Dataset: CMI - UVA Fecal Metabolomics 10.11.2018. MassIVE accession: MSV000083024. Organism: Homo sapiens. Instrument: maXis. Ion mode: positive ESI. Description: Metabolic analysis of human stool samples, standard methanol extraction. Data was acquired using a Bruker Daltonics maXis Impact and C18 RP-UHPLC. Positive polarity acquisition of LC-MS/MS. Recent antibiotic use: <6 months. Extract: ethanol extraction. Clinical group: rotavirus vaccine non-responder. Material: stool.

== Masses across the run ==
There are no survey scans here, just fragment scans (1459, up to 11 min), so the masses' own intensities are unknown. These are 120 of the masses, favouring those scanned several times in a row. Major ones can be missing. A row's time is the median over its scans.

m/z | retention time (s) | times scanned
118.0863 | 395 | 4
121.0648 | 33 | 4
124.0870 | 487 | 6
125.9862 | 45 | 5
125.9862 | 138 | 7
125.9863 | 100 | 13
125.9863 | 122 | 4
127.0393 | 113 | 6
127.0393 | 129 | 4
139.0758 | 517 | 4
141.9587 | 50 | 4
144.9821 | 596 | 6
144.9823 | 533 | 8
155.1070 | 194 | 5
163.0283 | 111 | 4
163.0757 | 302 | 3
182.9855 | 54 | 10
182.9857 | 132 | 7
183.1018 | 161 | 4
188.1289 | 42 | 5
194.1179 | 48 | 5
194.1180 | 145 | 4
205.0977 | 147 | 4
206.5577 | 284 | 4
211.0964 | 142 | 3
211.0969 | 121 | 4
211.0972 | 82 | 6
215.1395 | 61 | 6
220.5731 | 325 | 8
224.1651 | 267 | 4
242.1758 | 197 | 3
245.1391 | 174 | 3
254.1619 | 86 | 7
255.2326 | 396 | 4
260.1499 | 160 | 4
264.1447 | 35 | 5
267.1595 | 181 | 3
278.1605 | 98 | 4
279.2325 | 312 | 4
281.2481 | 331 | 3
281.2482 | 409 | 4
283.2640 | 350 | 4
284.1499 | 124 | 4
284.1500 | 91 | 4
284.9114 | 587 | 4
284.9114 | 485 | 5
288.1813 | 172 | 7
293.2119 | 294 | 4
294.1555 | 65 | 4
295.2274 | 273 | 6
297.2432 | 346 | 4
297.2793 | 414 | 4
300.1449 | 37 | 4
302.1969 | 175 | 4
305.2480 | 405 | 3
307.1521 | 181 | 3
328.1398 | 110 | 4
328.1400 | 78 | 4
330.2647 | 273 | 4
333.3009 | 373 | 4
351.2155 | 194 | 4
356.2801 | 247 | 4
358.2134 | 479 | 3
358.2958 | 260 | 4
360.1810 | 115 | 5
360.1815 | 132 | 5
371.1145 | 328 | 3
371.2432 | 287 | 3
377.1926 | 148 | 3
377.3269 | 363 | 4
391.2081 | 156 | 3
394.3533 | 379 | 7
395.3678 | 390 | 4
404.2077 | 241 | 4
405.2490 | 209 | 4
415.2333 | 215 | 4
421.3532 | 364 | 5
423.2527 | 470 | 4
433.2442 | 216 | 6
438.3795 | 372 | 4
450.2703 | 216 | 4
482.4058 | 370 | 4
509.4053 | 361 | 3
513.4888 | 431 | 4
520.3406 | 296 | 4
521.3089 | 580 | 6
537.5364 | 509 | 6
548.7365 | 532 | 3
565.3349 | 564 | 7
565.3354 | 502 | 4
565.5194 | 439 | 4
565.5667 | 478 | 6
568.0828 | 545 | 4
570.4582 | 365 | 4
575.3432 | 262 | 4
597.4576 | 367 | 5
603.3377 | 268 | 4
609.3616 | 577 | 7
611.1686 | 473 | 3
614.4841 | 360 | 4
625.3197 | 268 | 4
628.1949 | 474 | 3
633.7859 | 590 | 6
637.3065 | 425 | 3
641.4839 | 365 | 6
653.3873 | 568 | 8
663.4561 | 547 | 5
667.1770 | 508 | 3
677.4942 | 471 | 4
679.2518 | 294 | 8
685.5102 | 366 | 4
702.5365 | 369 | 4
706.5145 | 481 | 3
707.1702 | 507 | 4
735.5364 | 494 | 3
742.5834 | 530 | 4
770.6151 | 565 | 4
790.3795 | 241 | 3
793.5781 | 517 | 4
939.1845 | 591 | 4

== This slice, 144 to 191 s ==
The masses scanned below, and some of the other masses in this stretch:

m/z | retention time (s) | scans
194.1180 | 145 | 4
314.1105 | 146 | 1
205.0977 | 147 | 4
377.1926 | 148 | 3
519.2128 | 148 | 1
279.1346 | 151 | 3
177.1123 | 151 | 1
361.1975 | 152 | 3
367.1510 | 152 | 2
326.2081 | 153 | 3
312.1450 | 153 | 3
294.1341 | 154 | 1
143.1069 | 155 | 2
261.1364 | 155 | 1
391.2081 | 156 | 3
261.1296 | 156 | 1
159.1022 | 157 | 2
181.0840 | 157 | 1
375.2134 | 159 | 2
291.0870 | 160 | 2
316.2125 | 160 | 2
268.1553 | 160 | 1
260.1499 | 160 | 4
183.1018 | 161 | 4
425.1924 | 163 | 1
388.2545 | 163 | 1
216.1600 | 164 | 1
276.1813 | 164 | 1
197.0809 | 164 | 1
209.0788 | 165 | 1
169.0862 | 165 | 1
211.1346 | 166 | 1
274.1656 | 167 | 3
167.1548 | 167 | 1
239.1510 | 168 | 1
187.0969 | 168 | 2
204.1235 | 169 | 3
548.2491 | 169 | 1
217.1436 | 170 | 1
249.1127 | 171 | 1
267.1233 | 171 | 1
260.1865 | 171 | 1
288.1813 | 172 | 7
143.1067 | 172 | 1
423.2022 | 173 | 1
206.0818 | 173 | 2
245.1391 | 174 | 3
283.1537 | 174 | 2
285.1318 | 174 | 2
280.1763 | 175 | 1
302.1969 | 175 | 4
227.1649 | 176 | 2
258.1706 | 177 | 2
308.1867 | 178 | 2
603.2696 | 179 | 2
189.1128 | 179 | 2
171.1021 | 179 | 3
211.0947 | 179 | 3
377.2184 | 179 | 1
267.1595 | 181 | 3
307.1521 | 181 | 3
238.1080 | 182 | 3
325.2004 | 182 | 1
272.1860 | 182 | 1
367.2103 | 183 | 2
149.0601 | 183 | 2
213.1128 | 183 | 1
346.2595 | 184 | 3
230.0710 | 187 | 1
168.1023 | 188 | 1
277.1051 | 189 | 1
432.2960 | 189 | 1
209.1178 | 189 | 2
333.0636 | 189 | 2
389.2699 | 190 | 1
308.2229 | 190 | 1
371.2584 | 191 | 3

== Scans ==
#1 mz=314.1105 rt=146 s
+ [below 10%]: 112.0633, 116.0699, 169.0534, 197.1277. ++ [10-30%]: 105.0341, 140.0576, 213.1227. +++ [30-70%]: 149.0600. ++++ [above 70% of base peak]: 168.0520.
C11H16N5O6+; most likely C11H15N5O6 as [M+H]+. No structure assigned.
Peak formulas, by exact mass: 213.1227 C8H15N5O2+•; 168.0520 C5H6N5O2+ loss of C6H10O4; 116.0699 C5H10NO2+ loss of C6H6N4O4; 105.0341 C7H5O+

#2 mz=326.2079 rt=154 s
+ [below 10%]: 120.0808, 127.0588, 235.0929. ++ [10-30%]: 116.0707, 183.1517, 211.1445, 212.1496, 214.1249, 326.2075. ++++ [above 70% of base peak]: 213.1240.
C16H28N3O4+; most likely C16H27N3O4 as [M+H]+. No structure assigned.
Peak formulas, by exact mass: 326.2075 C16H28N3O4+ precursor; 213.1240 C10H17N2O3+ loss of C6H11NO; 211.1445 C11H19N2O2+ loss of C5H9NO2; 120.0808 C8H10N+; 116.0707 C5H10NO2+
Chance of each structure for C16H27N3O4 [M+H]+: Ile-Pro-Pro, CCC(C)C(N)C(=O)N1CCCC1C(=O)N1CCCC1C(=O)O, p=38%; Leu-Pro-Pro, CC(C)CC(N)C(=O)N1CCCC1C(=O)N1CCCC1C(=O)O, p=30%; not listed, p=32%

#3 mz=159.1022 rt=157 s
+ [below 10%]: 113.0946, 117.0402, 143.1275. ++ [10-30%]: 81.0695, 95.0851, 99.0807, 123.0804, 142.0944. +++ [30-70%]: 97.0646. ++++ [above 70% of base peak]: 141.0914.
C8H15O3+; most likely C8H14O3 as [M+H]+. No structure assigned.
Peak formulas, by exact mass: 141.0914 C8H13O2+ loss of H2O; 123.0804 C8H11O+ loss of 2 H2O; 99.0807 C6H11O+ loss of C2H4O2; 97.0646 C6H9O+ loss of C2H6O2; 95.0851 C7H11+ loss of CH2O2 + H2O; 81.0695 C6H9+ loss of C2H6O3
Chance of each structure for C8H14O3 [M+H]+: 7-keto-n-caprylic acid, CC(=O)CCCCCC(=O)O, p=10%; not listed, p=90%

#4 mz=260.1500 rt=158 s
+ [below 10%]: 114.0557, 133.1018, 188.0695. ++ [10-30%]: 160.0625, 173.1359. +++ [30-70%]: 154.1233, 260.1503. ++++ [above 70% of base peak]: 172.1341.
C12H22NO5+; most likely C12H21NO5 as [M+H]+. No structure assigned. Class: Carboxylic acids and derivatives.
Peak formulas, by exact mass: 260.1503 C12H22NO5+ precursor; 172.1341 C9H18NO2+ loss of C3H4O3; 154.1233 C9H16NO+ loss of C3H6O4; 133.1018 C10H13+; 114.0557 C5H8NO2+ loss of C7H14O3
Chance of each structure for C12H21NO5 [M+H]+: CC(=O)NC(CCCCCCCC(=O)O)C(=O)O (in silico), p=12%; not listed, p=88%

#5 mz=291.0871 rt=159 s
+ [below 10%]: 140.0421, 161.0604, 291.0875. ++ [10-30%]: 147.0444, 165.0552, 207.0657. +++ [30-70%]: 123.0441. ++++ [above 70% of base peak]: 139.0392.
epicatechin, C15H14O6, [M+H]+, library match (level 2). SMILES Oc1cc(O)c2c(c1)OC(c1ccc(O)c(O)c1)C(O)C2 The isomer 3`,4,4`,5,7-Pentahydroxyflavan (Oc1cc(O)c2c(c1)OC(c1ccc(O)c(O)c1)CC2O) fits about as well. Belongs to Phenylpropanoids and polyketides > Flavonoids.
Peak formulas, by exact mass: 291.0875 C15H15O6+ precursor; 207.0657 C11H11O4+ loss of C4H4O2; 165.0552 C9H9O3+ loss of C6H6O3; 161.0604 C10H9O2+ loss of C5H6O4; 147.0444 C9H7O2+ loss of C6H8O4; 139.0392 C7H7O3+ loss of C8H8O3; 123.0441 C7H7O2+ loss of C8H8O4

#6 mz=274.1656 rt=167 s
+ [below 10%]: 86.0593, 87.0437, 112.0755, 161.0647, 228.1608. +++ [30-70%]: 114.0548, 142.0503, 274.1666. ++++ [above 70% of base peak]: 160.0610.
C13H24NO5+; most likely C13H23NO5 as [M+H]+. No structure assigned. Class: Carboxylic acids and derivatives.
Peak formulas, by exact mass: 274.1666 C13H24NO5+ precursor; 160.0610 C6H10NO4+ loss of C7H14O; 142.0503 C6H8NO3+ loss of C7H16O2; 114.0548 C5H8NO2+ loss of C8H16O3; 112.0755 C6H10NO+ loss of C7H14O4; 87.0437 C4H7O2+ loss of C9H17NO3; 86.0593 C4H8NO+ loss of C9H16O4
Chance of each structure for C13H23NO5 [M+H]+: CCCCCC(=O)CC(NCCCC(=O)O)C(=O)O (in silico), p=21%; not listed, p=79%

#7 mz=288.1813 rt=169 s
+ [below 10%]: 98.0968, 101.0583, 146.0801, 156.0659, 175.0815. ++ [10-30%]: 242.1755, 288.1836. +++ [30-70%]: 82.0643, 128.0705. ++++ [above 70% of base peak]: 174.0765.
C14H26NO5+; most likely C14H25NO5 as [M+H]+. No structure assigned. Class: Carboxylic acids and derivatives.
Peak formulas, by exact mass: 288.1836 C14H26NO5+ precursor; 242.1755 C13H24NO3+ loss of CH2O2; 174.0765 C7H12NO4+ loss of C7H14O; 156.0659 C7H10NO3+ loss of C7H16O2; 128.0705 C6H10NO2+ loss of C8H16O3; 98.0968 C6H12N+ loss of C8H14O5; 82.0643 C5H8N+

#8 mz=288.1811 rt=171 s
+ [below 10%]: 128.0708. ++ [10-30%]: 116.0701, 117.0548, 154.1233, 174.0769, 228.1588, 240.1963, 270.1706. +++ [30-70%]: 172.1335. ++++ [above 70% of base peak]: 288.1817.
Ion formula C14H26NO5+; adduct and structure open.
Peak formulas, by exact mass: 288.1817 C14H26NO5+ precursor; 270.1706 C14H24NO4+ loss of H2O; 228.1588 C12H22NO3+ loss of C2H4O2; 174.0769 C7H12NO4+ loss of C7H14O; 172.1335 C9H18NO2+ loss of C5H8O3; 154.1233 C9H16NO+ loss of C5H10O4; 128.0708 C6H10NO2+ loss of C8H16O3; 117.0548 C5H9O3+ loss of C9H17NO2; 116.0701 C5H10NO2+ loss of C9H16O3

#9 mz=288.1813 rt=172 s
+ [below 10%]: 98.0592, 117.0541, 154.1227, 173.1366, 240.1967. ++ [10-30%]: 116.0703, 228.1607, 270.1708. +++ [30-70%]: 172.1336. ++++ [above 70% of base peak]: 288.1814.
Ion formula C14H26NO5+; adduct and structure open.
Peak formulas, by exact mass: 288.1814 C14H26NO5+ precursor; 270.1708 C14H24NO4+ loss of H2O; 172.1336 C9H18NO2+ loss of C5H8O3; 154.1227 C9H16NO+ loss of C5H10O4; 117.0541 C5H9O3+ loss of C9H17NO2; 116.0703 C5H10NO2+ loss of C9H16O3; 98.0592 C5H8NO+ loss of C9H18O4

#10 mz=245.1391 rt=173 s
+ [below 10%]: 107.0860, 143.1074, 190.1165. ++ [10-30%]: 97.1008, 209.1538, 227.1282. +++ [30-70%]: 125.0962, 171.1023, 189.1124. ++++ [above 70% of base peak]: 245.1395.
Ion formula C12H21O5+; adduct and structure open.
Peak formulas, by exact mass: 245.1395 C12H21O5+ precursor; 227.1282 C12H19O4+ loss of H2O; 189.1124 C9H17O4+ loss of C3H4O; 171.1023 C9H15O3+ loss of C3H6O2; 143.1074 C8H15O2+ loss of C4H6O3; 125.0962 C8H13O+ loss of C4H8O4; 107.0860 C8H11+ loss of C4H10O5; 97.1008 C7H13+ loss of C5H8O5

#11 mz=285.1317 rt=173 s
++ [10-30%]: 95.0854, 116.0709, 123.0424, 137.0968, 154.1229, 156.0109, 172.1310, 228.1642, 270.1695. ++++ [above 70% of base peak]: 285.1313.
Small ions: 154.1229 C9H16NO+, 116.0709 C5H10NO2+, 95.0854 C7H11+. Formula: undetermined. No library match.

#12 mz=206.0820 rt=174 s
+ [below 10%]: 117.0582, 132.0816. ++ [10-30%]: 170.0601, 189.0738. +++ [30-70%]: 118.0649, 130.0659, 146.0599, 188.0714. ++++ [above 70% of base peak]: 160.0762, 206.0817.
Level 2: Indolelactic acid | C11H11NO3 | [M+H]+ | O=C(O)C(O)Cc1c[nH]c2ccccc12. Compound class: Organoheterocyclic compounds > Indoles and derivatives.
Peak formulas, by exact mass: 206.0817 C11H12NO3+ precursor; 188.0714 C11H10NO2+ loss of H2O; 170.0601 C11H8NO+ loss of 2 H2O; 160.0762 C10H10NO+ loss of CH2O2; 146.0599 C9H8NO+ loss of C2H4O2; 132.0816 C9H10N+ loss of C2H2O3; 130.0659 C9H8N+ indolylmethyl (quinolinium); 118.0649 C8H8N+ loss of C3H4O3

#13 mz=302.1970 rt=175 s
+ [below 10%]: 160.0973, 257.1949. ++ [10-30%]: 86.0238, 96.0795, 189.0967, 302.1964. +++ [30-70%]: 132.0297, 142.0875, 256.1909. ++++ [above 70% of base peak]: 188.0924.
C15H28NO5+; most likely C15H27NO5 as [M+H]+. No structure assigned. Class: Carboxylic acids and derivatives.
Peak formulas, by exact mass: 302.1964 C15H28NO5+ precursor; 256.1909 C14H26NO3+ loss of CH2O2; 188.0924 C8H14NO4+ loss of C7H14O; 160.0973 C7H14NO3+ loss of C8H14O2; 132.0297 C4H6NO4+ loss of C11H22O; 86.0238 C3H4NO2+

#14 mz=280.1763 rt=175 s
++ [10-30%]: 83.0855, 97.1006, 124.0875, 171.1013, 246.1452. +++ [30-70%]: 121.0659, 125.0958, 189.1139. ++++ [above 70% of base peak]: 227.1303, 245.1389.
Ion formula probably C12H26NO6+.
Peak formulas, by exact mass: 245.1389 C12H21O5+ loss of H2O + NH3; 189.1139 C12H15NO+•; 171.1013 C9H15O3+; 125.0958 C8H13O+; 97.1006 C7H13+ loss of C5H13NO6; 83.0855 C6H11+ loss of C6H15NO6

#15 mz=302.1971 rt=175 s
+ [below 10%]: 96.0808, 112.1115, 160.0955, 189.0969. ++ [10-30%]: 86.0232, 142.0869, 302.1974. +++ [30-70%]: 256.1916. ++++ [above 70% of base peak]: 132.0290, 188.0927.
C15H28NO5+; most likely C15H27NO5 as [M+H]+. No structure assigned. Class: Carboxylic acids and derivatives.
Peak formulas, by exact mass: 302.1974 C15H28NO5+ precursor; 256.1916 C14H26NO3+ loss of CH2O2; 188.0927 C8H14NO4+ loss of C7H14O; 142.0869 C7H12NO2+ loss of C8H16O3; 132.0290 C4H6NO4+ loss of C11H22O; 112.1115 C7H14N+ loss of C8H14O5; 96.0808 C6H10N+; 86.0232 C3H4NO2+

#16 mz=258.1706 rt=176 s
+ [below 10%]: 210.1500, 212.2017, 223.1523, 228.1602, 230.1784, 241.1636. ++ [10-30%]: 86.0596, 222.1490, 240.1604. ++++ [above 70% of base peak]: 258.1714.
Ion formula C13H24NO4+; adduct and structure open.
Peak formulas, by exact mass: 258.1714 C13H24NO4+ precursor; 240.1604 C13H22NO3+ loss of H2O; 228.1602 C12H22NO3+ loss of CH2O; 222.1490 C13H20NO2+ loss of 2 H2O; 86.0596 C4H8NO+ loss of C9H16O3

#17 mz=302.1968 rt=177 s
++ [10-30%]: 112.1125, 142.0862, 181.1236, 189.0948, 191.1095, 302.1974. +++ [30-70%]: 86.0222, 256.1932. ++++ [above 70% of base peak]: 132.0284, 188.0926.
Ion formula C15H28NO5+; adduct and structure open. A better scan would help confirm this.
Peak formulas, by exact mass: 302.1974 C15H28NO5+ precursor; 188.0926 C8H14NO4+ loss of C7H14O

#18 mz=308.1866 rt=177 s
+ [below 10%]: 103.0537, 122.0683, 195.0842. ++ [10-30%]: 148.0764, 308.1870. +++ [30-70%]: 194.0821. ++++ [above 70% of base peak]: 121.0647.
C17H26NO4+; most likely C17H25NO4 as [M+H]+. No structure assigned. Class: Carboxylic acids and derivatives.
Peak formulas, by exact mass: 308.1870 C17H26NO4+ precursor; 194.0821 C10H12NO3+ loss of C7H14O; 148.0764 C9H10NO+ loss of C8H16O3; 121.0647 C8H9O+ loss of C9H17NO3; 103.0537 C8H7+
Chance of each structure for C17H25NO4 [M+H]+: CCCCCC(=O)CC(NCCc1ccc(O)cc1)C(=O)O (in silico), p=17%; not listed, p=83%

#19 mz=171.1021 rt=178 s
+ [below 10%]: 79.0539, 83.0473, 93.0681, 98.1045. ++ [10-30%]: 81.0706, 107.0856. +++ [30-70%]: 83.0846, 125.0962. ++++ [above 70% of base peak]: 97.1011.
Ion formula C9H15O3+; adduct and structure open.
Peak formulas, by exact mass: 125.0962 C8H13O+ loss of CH2O2; 107.0856 C8H11+ loss of CH2O2 + H2O; 97.1011 C7H13+ loss of C2H2O3; 83.0846 C6H11+ loss of C3H4O3; 81.0706 C6H9+ loss of C3H6O3; 79.0539 C6H7+ loss of C3H8O3
Chance of each structure for C9H14O3 [M+H]+: 3-butyl-3-methyloxolane-2,5-dione, CCCCC1(C)CC(=O)OC1=O, p=6%; 4-butyloxane-2,6-dione, CCCCC1CC(=O)OC(=O)C1, p=4%; not listed, p=90%

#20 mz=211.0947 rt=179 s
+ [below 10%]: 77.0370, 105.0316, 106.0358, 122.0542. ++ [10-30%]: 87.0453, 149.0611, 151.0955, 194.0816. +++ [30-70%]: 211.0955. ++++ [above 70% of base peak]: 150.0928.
Ion formula probably C9H16NaO4+. A better scan would help confirm this. Much of the strong signal is not assigned to this ion.

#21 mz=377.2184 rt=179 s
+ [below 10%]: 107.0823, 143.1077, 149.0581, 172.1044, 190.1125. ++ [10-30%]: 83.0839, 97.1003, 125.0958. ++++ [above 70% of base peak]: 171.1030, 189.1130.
Ion formula probably C18H33O8+. This ion alone may not settle the call.
Peak formulas, by exact mass: 189.1130 C9H17O4+ loss of C9H16O4; 125.0958 C8H13O+; 97.1003 C7H13+

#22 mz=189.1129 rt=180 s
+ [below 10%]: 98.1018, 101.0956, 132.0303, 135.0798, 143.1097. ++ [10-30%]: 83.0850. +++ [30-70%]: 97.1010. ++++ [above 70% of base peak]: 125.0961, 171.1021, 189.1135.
[M+H]+, C9H16O4, C(CCCCCC(=O)O)CC(=O)O, Azelaic acid [level 2] Shorthand FA 9:1;O2. Regioisomers cannot be ruled out by MS2. Belongs to Lipids and lipid-like molecules / Fatty Acyls.
Peak formulas, by exact mass: 189.1135 C9H17O4+ precursor; 171.1021 C9H15O3+ loss of H2O; 135.0798 C9H11O+ loss of 3 H2O; 125.0961 C8H13O+ loss of CH2O2 + H2O; 97.1010 C7H13+ loss of C2H4O4; 83.0850 C6H11+ loss of C3H6O4

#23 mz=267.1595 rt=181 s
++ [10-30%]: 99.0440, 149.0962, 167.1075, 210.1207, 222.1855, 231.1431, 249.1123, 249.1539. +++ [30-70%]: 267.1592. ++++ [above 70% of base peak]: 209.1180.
Ion formula C15H23O4+; adduct and structure open.
Peak formulas, by exact mass: 267.1592 C15H23O4+ precursor; 209.1180 C12H17O3+ loss of C3H6O; 167.1075 C10H15O2+ loss of C5H8O2; 149.0962 C10H13O+ loss of C5H10O3; 99.0440 C5H7O2+ loss of C10H16O2
Chance of each structure for C15H22O4 [M+H]+: CC1=COC2OC3(C)CCC4C(C)CCC1C24OO3, p=17%; not listed, p=83%

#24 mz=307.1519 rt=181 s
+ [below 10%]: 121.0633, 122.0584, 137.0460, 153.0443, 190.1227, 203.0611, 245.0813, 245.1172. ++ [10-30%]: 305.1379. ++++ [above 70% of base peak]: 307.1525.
Ion formula probably C15H24NaO5+. A better scan would help confirm this.

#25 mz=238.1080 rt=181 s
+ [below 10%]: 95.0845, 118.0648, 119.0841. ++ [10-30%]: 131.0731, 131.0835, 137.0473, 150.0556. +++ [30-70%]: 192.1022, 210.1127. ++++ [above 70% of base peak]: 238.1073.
Ion formula C12H16NO4+; adduct and structure open.
Peak formulas, by exact mass: 238.1073 C12H16NO4+ precursor; 210.1127 C11H16NO3+ loss of CO; 192.1022 C11H14NO2+ loss of CH2O2; 150.0556 C8H8NO2+ loss of C4H8O2; 137.0473 C7H7NO2+•; 131.0731 C9H9N+•; 118.0648 C8H8N+ loss of C4H8O4

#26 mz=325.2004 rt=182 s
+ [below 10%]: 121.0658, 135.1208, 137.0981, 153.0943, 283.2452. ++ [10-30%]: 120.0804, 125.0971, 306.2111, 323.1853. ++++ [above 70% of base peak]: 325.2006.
Small ions: 120.0804 C8H10N+. Formula: undetermined. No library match.

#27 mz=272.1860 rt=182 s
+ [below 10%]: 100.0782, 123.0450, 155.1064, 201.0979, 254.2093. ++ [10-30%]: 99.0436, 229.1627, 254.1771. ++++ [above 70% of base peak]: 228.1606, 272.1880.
Small ions: 155.1064 C9H15O2+. Formula: undetermined. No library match.

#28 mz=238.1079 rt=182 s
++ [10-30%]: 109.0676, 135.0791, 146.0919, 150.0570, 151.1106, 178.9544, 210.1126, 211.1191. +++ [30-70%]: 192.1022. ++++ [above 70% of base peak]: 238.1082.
Ion formula C12H16NO4+; adduct and structure open.

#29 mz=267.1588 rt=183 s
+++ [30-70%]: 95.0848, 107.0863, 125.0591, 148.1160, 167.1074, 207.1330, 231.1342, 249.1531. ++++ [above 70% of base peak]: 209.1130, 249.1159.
Ion formula C15H23O4+; adduct and structure open. A better scan would help confirm this.

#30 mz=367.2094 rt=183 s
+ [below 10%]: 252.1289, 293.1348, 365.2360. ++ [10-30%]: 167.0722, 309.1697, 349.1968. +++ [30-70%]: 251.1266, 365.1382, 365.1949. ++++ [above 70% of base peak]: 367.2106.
Ion formula probably C18H32NaO6+. A better scan would help confirm this.

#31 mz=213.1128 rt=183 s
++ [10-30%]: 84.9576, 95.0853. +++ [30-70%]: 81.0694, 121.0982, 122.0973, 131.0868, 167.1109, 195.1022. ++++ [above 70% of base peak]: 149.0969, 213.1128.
Ion formula C11H17O4+; adduct and structure open. Much of the strong signal is not assigned to this ion.

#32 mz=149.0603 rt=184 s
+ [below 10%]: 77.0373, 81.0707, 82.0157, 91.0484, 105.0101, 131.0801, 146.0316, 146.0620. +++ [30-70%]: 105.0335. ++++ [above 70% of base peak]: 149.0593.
C9H9O2+; most likely C9H8O2 as [M+H]+. No structure assigned.
Peak formulas, by exact mass: 149.0593 C9H9O2+ precursor; 105.0335 C7H5O+ loss of C2H4O

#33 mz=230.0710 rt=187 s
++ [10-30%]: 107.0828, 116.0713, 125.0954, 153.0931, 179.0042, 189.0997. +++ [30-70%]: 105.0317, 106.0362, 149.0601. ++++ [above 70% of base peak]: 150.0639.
Formula: undetermined. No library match.

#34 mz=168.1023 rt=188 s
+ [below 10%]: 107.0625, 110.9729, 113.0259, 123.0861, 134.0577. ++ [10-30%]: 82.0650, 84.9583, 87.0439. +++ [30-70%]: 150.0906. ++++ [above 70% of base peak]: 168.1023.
C9H14NO2+; most likely C9H13NO2 as [M+H]+. No structure assigned.
Peak formulas, by exact mass: 168.1023 C9H14NO2+ precursor; 150.0906 C9H12NO+ loss of H2O; 87.0439 C4H7O2+ loss of C5H7N; 82.0650 C5H8N+ loss of C4H6O2

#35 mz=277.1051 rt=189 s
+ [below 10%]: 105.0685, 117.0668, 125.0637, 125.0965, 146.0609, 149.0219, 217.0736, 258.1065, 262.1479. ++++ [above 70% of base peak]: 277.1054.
Ion formula probably C13H18NaO5+. This ion alone may not settle the call.

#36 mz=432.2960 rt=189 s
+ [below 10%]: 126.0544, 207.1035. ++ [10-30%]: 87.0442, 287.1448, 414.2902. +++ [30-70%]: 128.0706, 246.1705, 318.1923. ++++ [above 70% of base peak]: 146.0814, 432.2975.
Ion formula probably C22H42NO7+.
Peak formulas, by exact mass: 432.2975 C22H42NO7+ precursor; 246.1705 C12H24NO4+ loss of C10H18O3; 146.0814 C6H12NO3+; 128.0706 C6H10NO2+; 126.0544 C6H8NO2+; 87.0442 C4H7O2+

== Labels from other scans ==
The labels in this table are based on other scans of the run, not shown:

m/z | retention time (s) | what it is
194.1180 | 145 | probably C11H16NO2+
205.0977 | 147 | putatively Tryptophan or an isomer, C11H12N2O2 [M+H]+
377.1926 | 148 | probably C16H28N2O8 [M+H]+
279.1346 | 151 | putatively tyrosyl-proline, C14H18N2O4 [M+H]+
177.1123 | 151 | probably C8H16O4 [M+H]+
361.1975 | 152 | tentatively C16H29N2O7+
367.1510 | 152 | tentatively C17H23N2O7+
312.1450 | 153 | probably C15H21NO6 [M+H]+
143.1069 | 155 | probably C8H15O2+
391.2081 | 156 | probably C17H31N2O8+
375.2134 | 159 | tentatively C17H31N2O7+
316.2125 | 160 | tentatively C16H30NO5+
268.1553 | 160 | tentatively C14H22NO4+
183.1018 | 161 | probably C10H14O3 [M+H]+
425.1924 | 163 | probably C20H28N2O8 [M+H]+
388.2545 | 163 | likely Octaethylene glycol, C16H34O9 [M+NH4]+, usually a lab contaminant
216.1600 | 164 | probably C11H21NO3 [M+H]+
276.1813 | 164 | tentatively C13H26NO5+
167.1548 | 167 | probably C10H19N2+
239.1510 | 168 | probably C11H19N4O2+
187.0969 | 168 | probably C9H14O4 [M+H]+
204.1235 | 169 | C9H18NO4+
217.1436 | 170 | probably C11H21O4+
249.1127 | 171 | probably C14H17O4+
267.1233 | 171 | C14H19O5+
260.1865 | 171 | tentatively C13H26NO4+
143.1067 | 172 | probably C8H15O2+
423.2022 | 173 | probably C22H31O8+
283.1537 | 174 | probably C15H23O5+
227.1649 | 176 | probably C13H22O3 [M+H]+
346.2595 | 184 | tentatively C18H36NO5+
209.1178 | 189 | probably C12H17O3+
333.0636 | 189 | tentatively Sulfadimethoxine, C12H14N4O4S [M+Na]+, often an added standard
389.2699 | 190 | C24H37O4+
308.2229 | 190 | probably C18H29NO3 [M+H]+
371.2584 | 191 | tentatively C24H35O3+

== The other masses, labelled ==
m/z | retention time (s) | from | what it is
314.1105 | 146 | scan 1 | probably C11H15N5O6 [M+H]+
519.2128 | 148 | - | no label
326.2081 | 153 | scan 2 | probably C16H27N3O4 [M+H]+
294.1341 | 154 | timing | probably [M+H-H2O]+ of the molecule that gives 312.1450 (C15H21NO6)
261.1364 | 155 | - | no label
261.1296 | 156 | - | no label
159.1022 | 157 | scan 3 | probably C8H14O3 [M+H]+
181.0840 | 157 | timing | probably [M+Na]+ of the molecule that gives 159.1022 (C8H14O3)
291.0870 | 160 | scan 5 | putatively epicatechin or an isomer, C15H14O6 [M+H]+
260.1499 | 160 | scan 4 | probably C12H21NO5 [M+H]+
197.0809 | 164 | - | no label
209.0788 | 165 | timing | probably [M+Na]+ of the molecule that gives 187.0969 (C9H14O4)
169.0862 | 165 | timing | probably [M+H-H2O]+ of the molecule that gives 187.0969 (C9H14O4)
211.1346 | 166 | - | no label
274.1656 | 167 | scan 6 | probably C13H23NO5 [M+H]+
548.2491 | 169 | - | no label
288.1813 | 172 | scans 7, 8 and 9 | probably C14H25NO5 [M+H]+
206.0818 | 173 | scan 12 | putatively Indolelactic acid, C11H11NO3 [M+H]+
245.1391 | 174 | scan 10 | C12H21O5+
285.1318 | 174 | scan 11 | no label
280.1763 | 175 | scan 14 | tentatively C12H26NO6+
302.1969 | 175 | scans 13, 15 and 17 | probably C15H27NO5 [M+H]+
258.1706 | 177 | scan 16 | C13H24NO4+
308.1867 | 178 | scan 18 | probably C17H25NO4 [M+H]+
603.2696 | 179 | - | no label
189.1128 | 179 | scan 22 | putatively Azelaic acid, C9H16O4 [M+H]+
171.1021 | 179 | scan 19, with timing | probably [M+H-H2O]+ of the molecule that gives 189.1128 (putatively Azelaic acid)
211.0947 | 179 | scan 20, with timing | probably [M+Na]+ of the molecule that gives 189.1128 (putatively Azelaic acid)
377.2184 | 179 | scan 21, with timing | probably [2M+H]+ of the molecule that gives 189.1128 (putatively Azelaic acid)
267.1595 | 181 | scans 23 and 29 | C15H23O4+
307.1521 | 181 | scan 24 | tentatively C15H24NaO5+
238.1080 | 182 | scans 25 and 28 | C12H16NO4+
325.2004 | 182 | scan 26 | no label
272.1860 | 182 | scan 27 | no label
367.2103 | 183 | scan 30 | tentatively C18H32NaO6+
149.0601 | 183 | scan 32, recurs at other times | probably C9H8O2 [M+H]+ (perhaps background, or a peak's tail)
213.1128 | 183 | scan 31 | probably C11H17O4+ (the spectrum may be mixed)
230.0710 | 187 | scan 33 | no label
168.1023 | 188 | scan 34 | probably C9H13NO2 [M+H]+
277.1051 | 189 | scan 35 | tentatively C13H18NaO5+
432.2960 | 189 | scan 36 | tentatively C22H42NO7+

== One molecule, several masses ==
- At 153 s, 2 masses probably come from one molecule, C15H21NO6: 312.1450 [M+H]+ and 294.1341 [M+H-H2O]+.
- At 157 s, 2 masses probably come from one molecule, C8H14O3: 159.1022 [M+H]+ and 181.0840 [M+Na]+.
- At 168 s, 3 masses probably come from one molecule, C9H14O4: 187.0969 [M+H]+, 209.0788 [M+Na]+ and 169.0862 [M+H-H2O]+.
- At 179 s, 4 masses probably come from one molecule, putatively Azelaic acid (C9H16O4): 189.1128 [M+H]+, 211.0947 [M+Na]+, 171.1021 [M+H-H2O]+ and 377.2184 [2M+H]+.